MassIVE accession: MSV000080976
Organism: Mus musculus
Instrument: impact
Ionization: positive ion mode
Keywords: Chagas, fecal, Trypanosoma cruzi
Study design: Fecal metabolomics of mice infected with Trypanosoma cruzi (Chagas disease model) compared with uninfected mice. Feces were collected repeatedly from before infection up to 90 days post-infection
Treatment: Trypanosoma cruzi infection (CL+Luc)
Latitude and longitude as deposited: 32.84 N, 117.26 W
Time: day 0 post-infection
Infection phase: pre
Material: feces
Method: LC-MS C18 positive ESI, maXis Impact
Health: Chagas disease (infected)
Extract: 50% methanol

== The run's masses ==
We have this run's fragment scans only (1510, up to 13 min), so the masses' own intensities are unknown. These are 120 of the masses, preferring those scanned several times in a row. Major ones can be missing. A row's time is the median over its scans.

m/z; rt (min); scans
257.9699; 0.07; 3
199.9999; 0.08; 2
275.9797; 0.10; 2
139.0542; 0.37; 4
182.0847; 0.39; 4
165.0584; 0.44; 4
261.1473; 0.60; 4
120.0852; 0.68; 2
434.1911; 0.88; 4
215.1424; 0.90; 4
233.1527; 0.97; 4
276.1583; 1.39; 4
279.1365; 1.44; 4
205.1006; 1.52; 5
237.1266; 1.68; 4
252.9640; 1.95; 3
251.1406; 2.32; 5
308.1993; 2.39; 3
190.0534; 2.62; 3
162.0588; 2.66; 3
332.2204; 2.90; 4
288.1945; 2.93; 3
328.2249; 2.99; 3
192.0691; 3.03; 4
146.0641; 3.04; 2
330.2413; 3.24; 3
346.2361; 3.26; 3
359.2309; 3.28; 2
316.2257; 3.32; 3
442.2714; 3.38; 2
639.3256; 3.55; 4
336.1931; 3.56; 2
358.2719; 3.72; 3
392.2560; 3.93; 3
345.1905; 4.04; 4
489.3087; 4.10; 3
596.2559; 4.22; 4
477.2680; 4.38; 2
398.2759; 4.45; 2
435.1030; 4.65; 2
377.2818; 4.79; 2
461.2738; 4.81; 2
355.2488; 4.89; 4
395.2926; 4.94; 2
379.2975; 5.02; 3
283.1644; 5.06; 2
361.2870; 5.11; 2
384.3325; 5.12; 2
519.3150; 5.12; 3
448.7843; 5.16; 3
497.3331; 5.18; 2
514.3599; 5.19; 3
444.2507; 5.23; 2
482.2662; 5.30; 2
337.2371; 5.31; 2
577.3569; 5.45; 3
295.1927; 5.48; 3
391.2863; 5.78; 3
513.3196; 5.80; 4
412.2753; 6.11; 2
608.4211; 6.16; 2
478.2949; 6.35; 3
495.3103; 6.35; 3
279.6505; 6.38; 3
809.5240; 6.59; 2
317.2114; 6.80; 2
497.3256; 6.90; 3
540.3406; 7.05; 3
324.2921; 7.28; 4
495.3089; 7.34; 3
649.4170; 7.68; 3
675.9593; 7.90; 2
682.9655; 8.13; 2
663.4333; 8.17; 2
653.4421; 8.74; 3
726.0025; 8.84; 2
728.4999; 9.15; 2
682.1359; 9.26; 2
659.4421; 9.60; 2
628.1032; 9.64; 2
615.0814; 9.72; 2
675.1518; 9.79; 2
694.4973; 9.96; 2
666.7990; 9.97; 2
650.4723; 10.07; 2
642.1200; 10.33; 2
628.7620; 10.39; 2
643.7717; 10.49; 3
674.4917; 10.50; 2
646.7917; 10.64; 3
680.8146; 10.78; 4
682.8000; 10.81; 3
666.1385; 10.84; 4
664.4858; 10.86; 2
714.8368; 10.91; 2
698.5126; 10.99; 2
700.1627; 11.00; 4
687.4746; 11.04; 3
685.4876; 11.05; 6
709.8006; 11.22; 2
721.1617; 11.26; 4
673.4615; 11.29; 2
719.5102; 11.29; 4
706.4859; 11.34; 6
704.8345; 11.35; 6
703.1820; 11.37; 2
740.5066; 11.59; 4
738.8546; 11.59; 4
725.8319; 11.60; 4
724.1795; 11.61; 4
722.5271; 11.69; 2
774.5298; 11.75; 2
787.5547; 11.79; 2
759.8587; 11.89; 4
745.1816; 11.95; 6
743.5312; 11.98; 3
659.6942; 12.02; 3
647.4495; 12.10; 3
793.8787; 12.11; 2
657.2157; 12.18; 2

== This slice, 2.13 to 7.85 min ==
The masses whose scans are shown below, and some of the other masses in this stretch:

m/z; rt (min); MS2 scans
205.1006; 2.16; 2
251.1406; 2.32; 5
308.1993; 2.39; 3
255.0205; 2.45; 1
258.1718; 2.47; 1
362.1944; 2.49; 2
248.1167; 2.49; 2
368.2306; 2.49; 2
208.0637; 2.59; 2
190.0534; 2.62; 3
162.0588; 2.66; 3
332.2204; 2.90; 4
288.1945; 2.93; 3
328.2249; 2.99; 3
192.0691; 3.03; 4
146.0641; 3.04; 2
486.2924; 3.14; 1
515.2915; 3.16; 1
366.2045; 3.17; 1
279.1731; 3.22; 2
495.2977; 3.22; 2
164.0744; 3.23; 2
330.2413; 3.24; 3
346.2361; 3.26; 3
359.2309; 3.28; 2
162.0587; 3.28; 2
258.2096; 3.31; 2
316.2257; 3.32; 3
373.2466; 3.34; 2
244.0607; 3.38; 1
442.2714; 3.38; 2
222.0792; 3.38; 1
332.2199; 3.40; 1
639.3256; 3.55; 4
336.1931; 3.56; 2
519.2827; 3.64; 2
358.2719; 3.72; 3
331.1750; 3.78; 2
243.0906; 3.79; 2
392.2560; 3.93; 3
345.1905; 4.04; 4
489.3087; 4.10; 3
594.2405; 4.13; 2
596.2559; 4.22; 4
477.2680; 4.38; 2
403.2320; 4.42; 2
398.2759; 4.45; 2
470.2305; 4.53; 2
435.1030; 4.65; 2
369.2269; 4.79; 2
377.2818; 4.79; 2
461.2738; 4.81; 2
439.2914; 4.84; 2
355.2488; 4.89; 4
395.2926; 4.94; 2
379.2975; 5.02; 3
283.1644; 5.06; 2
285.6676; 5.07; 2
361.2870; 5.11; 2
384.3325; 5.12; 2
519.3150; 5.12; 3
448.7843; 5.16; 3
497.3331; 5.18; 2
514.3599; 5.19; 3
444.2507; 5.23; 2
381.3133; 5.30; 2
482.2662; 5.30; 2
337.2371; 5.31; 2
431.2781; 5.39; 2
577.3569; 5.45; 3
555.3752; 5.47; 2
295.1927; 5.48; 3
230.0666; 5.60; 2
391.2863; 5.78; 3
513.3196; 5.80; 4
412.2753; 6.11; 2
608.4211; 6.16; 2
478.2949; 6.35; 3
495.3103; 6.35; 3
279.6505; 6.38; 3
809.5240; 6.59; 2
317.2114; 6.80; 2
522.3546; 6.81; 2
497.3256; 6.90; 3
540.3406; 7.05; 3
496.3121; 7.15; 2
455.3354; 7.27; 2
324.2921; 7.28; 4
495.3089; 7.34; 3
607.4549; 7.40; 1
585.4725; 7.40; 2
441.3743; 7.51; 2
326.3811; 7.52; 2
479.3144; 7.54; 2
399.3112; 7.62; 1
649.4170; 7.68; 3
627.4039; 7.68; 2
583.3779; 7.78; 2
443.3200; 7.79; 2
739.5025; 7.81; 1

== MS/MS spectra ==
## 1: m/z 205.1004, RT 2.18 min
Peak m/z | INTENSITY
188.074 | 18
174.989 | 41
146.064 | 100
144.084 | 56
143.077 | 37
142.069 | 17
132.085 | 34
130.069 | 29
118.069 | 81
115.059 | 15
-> Likely formula C11H12N2O2 ([M+H]+, ion C11H13N2O2+). Much of the strong signal is not assigned to this ion.

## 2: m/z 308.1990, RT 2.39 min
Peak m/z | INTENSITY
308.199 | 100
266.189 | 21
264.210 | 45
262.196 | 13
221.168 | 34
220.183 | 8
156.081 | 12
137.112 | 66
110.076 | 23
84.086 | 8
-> Likely formula C16H25N3O3 ([M+H]+, ion C16H26N3O3+).

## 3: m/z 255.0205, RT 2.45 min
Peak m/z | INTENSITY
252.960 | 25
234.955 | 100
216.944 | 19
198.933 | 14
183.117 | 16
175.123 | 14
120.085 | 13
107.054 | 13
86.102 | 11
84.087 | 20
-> Likely inorganic or metal-containing ion. This scan alone may not settle the call. Confidence 0.78.

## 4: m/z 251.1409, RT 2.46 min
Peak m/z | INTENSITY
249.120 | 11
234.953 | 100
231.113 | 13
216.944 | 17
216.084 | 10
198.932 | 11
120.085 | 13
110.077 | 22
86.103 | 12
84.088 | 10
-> Unknown.

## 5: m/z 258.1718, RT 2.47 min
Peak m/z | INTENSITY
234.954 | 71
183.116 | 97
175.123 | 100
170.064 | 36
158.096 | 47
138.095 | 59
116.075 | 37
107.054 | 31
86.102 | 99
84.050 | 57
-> No annotation.

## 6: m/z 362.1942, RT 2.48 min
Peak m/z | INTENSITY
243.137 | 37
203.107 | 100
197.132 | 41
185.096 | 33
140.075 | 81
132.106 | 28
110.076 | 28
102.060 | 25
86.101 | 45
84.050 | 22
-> Likely formula C15H27N3O7 ([M+H]+, ion C15H28N3O7+).

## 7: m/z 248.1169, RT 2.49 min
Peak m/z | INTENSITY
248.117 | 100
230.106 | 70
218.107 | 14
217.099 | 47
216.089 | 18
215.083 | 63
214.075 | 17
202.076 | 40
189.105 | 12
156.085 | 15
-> Mass differences fit H2O to 230.106, CH2O to 218.107, C2H6O to 202.076.

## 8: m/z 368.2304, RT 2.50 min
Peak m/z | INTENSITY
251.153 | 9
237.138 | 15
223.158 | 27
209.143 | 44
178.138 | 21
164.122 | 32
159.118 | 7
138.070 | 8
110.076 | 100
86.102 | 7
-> Composition C17H30N5O4+; not identified further. Much of the strong signal is not assigned to this ion.

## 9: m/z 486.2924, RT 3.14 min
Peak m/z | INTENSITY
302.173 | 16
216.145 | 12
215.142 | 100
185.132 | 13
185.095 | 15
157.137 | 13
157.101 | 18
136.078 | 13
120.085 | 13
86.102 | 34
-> Likely formula C22H39N5O7 ([M+H]+, ion C22H40N5O7+). Confidence 0.89. Likely class: Polypeptides. This scan alone may not settle the call.
Fragment ions: 157.101 C12H13+ | 302.173 C13H24N3O5+
Candidates for C22H39N5O7 [M+H]+, with the chance of each: 0.07 CC(C)CC(N)C(=O)NC(C)C(=O)NC(CO)C(=O)N1CCCC1C(=O)NC(C(=O)O)C(C)C (in silico) | 0.03 CC(C)CC(NC(=O)C(C)N)C(=O)NC(CO)C(=O)N1CCCC1C(=O)NC(C(=O)O)C(C)C (in silico) | 0.90 something else

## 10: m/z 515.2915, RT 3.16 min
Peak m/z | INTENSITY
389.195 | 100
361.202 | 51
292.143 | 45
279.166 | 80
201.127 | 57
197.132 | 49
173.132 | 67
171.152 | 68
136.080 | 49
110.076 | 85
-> Not annotated.

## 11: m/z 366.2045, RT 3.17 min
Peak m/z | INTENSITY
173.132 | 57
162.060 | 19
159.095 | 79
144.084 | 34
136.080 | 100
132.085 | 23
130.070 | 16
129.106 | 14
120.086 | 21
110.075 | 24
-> Composition C18H28N3O5+; not identified further. This scan alone may not settle the call. Much of the strong signal is not assigned to this ion.

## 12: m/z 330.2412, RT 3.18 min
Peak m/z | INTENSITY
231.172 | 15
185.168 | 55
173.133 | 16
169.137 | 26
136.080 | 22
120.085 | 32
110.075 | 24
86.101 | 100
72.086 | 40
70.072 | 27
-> Tentative composition C16H32N3O4+. This scan alone may not settle the call. Much of the strong signal is not assigned to this ion.

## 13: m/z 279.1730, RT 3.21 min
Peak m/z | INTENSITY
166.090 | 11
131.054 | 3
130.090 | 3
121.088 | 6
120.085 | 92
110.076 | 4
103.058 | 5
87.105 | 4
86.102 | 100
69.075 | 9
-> Composition C15H23N2O3+; not identified further. This scan alone may not settle the call. Much of the strong signal is not assigned to this ion.

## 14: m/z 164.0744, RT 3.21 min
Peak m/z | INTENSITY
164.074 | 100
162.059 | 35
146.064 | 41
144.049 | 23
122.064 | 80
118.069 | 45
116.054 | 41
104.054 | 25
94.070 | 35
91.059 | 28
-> Tentative composition C6H14NO2S+. This scan alone may not settle the call. Confidence 0.86.
Fragment ions: 91.059 C4H11S+ | 104.054 C4H10NS+ | 116.054 C5H10NS+ | 118.069 C5H12NS+ | 122.064 C4H12NOS+ | 146.064 C6H12NOS+ | 164.074 C6H14NO2S+ precursor

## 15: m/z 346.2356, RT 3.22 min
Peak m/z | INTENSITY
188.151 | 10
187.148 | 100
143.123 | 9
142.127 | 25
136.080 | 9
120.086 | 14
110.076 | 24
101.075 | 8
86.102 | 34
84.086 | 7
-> Tentative composition C16H32N3O5+. This scan alone may not settle the call.

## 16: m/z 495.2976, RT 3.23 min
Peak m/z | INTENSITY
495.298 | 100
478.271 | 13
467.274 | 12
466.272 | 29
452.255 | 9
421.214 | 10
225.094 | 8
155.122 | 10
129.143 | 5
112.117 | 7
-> Likely formula C28H38N4O4 ([M+H]+, ion C28H39N4O4+). Confidence 0.77. Likely class: Macrolactams.
Fragment ions: 421.214 C25H29N2O4+ | 452.255 C26H34N3O4+ | 466.272 C27H36N3O4+ | 478.271 C28H36N3O4+ | 495.298 C28H39N4O4+ precursor
Candidates for C28H38N4O4 [M+H]+, with the chance of each: 0.17 O=C1CC2NCCCNCCCCN(CCCN1)C(=O)CCc1ccc(O)c(c1)Oc1ccc2cc1 (in silico) | 0.83 something else

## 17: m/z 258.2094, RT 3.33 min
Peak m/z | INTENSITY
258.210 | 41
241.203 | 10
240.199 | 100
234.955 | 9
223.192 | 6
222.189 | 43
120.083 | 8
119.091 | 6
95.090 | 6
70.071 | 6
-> Tentative composition C14H28NO3+. This scan alone may not settle the call.

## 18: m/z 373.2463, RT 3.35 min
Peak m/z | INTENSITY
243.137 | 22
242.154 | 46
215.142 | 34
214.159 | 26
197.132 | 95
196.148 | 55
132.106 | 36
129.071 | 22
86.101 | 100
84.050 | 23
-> Tentative composition C17H33N4O5+.

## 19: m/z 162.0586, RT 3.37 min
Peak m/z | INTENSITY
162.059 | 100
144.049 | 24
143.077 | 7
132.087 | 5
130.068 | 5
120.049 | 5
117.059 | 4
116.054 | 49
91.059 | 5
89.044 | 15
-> Likely formula C6H11NO2S ([M+H]+, ion C6H12NO2S+). Confidence 0.71.
Fragment ions: 91.059 C4H11S+ | 116.054 C5H10NS+ | 120.049 C4H10NOS+ | 144.049 C6H10NOS+ | 162.059 C6H12NO2S+ precursor

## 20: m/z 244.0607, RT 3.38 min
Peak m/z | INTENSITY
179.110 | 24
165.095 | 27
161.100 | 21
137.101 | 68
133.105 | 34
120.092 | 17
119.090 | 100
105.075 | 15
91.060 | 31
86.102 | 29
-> Tentative composition C8H15NNaO4S+. This ion alone may not settle the call. Much of the strong signal is not assigned to this ion.

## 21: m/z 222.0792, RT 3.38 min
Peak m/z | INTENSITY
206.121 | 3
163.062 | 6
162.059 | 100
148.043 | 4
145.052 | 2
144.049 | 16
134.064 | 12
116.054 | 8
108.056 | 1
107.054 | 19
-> Likely formula C8H15NO4S ([M+H]+, ion C8H16NO4S+). Confidence 0.80.
Fragment ions: 107.054 C4H11OS+ | 116.054 C5H10NS+ | 134.064 C5H12NOS+ | 144.049 C6H10NOS+ | 148.043 C5H10NO2S+ | 162.059 C6H12NO2S+

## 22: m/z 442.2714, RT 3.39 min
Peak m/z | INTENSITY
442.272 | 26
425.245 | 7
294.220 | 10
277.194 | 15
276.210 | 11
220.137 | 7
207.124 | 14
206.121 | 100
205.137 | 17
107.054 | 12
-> Tentative composition C25H36N3O4+. This scan alone may not settle the call. Much of the strong signal is not assigned to this ion.

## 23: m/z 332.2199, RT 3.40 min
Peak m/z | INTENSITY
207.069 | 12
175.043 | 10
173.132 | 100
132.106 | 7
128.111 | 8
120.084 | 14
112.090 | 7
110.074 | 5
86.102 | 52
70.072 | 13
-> Tentative composition C15H30N3O5+.

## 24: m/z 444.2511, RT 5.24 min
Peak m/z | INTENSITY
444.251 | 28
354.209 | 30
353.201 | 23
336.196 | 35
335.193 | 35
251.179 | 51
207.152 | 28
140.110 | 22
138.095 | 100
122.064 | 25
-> Unknown.

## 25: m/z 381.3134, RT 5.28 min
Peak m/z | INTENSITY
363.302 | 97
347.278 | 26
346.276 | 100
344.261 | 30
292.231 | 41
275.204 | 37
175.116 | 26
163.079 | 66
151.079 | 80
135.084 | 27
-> Tentative composition C22H41N2O3+. This scan alone may not settle the call. Much of the strong signal is not assigned to this ion.

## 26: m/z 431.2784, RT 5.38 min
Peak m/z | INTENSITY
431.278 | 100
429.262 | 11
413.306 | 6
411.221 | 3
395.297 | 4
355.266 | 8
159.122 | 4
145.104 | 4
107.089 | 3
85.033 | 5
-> Composition C24H40NaO5+; not identified further.

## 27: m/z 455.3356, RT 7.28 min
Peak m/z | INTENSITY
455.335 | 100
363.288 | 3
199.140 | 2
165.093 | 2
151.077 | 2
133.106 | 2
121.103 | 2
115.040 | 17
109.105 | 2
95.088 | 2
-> Likely formula C24H48O6 ([M+Na]+, ion C24H48NaO6+). This scan alone may not settle the call. Confidence 0.82.
Fragment ions: 115.040 C5H7O3+ | 121.103 C9H13+ | 151.077 C9H11O2+ | 165.093 C10H13O2+ | 363.288 C21H40NaO3+ | 455.335 C24H48NaO6+ precursor

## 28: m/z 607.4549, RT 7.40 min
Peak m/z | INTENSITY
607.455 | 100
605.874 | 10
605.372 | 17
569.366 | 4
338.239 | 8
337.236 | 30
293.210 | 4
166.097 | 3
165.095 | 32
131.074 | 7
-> Tentative composition C34H64NaO7+. This scan alone may not settle the call.

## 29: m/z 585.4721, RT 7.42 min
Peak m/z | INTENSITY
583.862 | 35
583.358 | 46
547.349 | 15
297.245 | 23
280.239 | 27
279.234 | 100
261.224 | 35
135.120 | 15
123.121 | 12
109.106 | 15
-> Tentative composition C34H65O7+. This scan alone may not settle the call.

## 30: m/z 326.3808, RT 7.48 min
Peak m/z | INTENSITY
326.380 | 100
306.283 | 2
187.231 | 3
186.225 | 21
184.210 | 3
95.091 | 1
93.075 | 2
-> Composition C22H48N+; not identified further. This scan alone may not settle the call.

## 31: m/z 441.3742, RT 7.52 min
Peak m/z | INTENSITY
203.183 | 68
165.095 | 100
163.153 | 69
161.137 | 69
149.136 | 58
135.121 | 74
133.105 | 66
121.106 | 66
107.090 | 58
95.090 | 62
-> Composition C30H49O2+; not identified further. This scan alone may not settle the call. Much of the strong signal is not assigned to this ion.

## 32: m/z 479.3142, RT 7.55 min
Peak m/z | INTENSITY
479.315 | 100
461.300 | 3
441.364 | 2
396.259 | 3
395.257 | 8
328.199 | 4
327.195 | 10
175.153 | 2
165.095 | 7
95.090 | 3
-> Likely formula C29H44O4 ([M+Na]+, ion C29H44NaO4+).

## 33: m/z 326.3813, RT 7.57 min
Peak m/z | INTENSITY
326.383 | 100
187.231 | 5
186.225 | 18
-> Composition C22H48N+; not identified further. This scan alone may not settle the call.

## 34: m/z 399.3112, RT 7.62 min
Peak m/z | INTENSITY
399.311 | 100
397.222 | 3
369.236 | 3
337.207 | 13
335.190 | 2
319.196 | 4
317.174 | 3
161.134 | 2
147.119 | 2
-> Unknown.

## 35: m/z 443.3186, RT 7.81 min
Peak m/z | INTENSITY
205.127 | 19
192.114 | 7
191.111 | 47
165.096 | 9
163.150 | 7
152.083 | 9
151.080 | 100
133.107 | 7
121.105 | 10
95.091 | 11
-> Tentative composition C28H43O4+. This scan alone may not settle the call. Much of the strong signal is not assigned to this ion.

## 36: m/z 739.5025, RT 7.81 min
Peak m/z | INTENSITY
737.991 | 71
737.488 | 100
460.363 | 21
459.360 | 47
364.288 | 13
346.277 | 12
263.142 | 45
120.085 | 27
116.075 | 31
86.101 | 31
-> Composition C42H67N4O7+; not identified further. This scan alone may not settle the call.

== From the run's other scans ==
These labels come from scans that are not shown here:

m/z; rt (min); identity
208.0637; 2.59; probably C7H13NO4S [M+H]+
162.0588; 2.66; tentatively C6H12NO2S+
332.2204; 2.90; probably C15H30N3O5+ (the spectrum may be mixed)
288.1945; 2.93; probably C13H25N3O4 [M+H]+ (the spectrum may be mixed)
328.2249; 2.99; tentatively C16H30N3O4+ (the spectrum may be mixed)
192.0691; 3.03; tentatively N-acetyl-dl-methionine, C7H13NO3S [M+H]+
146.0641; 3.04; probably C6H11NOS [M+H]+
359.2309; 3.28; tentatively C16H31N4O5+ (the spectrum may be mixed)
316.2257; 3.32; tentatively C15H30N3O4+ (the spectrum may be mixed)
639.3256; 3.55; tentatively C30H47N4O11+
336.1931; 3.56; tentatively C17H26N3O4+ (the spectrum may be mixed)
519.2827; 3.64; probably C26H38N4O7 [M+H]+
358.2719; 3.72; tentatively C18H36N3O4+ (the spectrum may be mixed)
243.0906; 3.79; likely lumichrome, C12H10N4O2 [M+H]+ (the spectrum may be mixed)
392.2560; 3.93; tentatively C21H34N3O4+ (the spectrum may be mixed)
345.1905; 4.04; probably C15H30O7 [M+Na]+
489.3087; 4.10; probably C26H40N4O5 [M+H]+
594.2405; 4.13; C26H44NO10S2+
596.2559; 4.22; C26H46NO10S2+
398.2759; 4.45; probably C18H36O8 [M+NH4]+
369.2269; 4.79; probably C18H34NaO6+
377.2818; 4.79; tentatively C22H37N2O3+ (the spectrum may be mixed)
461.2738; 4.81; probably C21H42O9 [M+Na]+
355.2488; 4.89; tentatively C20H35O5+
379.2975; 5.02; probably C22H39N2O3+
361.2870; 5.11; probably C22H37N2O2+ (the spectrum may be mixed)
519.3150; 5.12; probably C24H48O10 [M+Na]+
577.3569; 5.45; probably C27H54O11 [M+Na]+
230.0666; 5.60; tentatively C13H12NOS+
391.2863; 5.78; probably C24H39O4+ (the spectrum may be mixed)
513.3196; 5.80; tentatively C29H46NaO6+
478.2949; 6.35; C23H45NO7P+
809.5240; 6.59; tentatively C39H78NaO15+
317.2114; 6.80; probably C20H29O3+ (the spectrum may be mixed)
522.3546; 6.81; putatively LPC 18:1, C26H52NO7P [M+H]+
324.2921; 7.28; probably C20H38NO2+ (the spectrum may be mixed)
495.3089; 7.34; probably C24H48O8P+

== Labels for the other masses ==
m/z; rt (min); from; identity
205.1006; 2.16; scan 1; probably C11H12N2O2 [M+H]+ (the spectrum may be mixed)
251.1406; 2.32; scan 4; unknown
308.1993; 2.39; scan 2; probably C16H25N3O3 [M+H]+
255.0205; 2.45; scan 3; probably an inorganic or metal-containing ion
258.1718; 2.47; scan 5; unknown
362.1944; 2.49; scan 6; probably C15H27N3O7 [M+H]+
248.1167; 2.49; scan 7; unknown
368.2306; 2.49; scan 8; probably C17H30N5O4+ (the spectrum may be mixed)
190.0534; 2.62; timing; probably [M+H-H2O]+ of the molecule that gives 208.0637 (C7H13NO4S)
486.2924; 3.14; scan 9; probably C22H39N5O7 [M+H]+
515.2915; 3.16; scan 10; unknown
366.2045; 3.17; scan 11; probably C18H28N3O5+ (the spectrum may be mixed)
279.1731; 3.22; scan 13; probably C15H23N2O3+ (the spectrum may be mixed)
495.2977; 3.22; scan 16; probably C28H38N4O4 [M+H]+
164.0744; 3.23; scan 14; tentatively C6H14NO2S+
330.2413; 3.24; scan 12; tentatively C16H32N3O4+ (the spectrum may be mixed)
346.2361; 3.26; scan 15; tentatively C16H32N3O5+
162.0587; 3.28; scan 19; probably C6H11NO2S [M+H]+
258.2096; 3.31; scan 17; tentatively C14H28NO3+
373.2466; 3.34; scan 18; tentatively C17H33N4O5+
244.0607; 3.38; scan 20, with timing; probably [M+Na]+ of the molecule that gives 222.0792 (C8H15NO4S)
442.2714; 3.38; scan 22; tentatively C25H36N3O4+ (the spectrum may be mixed)
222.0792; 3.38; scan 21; probably C8H15NO4S [M+H]+
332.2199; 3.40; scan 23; tentatively C15H30N3O5+
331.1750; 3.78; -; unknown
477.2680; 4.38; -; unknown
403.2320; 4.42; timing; probably [M+Na]+ of the molecule that gives 398.2759 (C18H36O8)
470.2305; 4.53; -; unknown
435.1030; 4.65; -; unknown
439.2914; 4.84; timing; probably [M+H]+ of the molecule that gives 461.2738 (C21H42O9)
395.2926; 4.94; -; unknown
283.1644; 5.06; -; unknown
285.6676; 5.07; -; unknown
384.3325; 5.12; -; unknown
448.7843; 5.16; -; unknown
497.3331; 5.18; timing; probably [M+H]+ of the molecule that gives 519.3150 (C24H48O10)
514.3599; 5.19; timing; probably [M+NH4]+ of the molecule that gives 519.3150 (C24H48O10)
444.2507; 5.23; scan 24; unknown
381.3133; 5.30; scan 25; tentatively C22H41N2O3+ (the spectrum may be mixed)
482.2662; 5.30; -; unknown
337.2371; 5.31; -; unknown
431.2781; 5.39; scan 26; probably C24H40NaO5+
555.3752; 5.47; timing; probably [M+H]+ of the molecule that gives 577.3569 (C27H54O11)
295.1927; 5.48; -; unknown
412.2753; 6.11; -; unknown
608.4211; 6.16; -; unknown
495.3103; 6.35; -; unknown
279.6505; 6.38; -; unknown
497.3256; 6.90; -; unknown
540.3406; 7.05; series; probably an ethoxylated polymer, in a series 44.026 Da apart in neutral mass
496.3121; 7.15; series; probably an ethoxylated polymer, in a series 44.026 Da apart in neutral mass
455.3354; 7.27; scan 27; probably C24H48O6 [M+Na]+
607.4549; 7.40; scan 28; tentatively C34H64NaO7+
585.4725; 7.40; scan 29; tentatively C34H65O7+
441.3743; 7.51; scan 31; probably C30H49O2+ (the spectrum may be mixed)
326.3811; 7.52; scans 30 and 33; probably C22H48N+
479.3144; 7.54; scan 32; probably C29H44O4 [M+Na]+
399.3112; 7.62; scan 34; unknown
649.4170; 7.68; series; probably an ethoxylated polymer, in a series 44.026 Da apart in neutral mass
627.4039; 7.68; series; probably an ethoxylated polymer, in a series 44.026 Da apart in neutral mass
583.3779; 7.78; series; probably an ethoxylated polymer, in a series 44.026 Da apart in neutral mass
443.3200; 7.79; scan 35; tentatively C28H43O4+ (the spectrum may be mixed)
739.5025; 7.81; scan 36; probably C42H67N4O7+

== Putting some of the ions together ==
- At 2.59 min, 2 masses probably come from one molecule, C7H13NO4S: 208.0637 [M+H]+ and 190.0534 [M+H-H2O]+.
- At 3.38 min, 2 masses probably come from one molecule, C8H15NO4S: 222.0792 [M+H]+ and 244.0607 [M+Na]+.
- At 4.45 min, 2 masses probably come from one molecule, C18H36O8: 398.2759 [M+NH4]+ and 403.2320 [M+Na]+.
- At 4.81 min, 2 masses probably come from one molecule, C21H42O9: 461.2738 [M+Na]+ and 439.2914 [M+H]+.
- At 5.12 min, 3 masses probably come from one molecule, C24H48O10: 519.3150 [M+Na]+, 497.3331 [M+H]+ and 514.3599 [M+NH4]+.
- At 5.45 min, 2 masses probably come from one molecule, C27H54O11: 577.3569 [M+Na]+ and 555.3752 [M+H]+.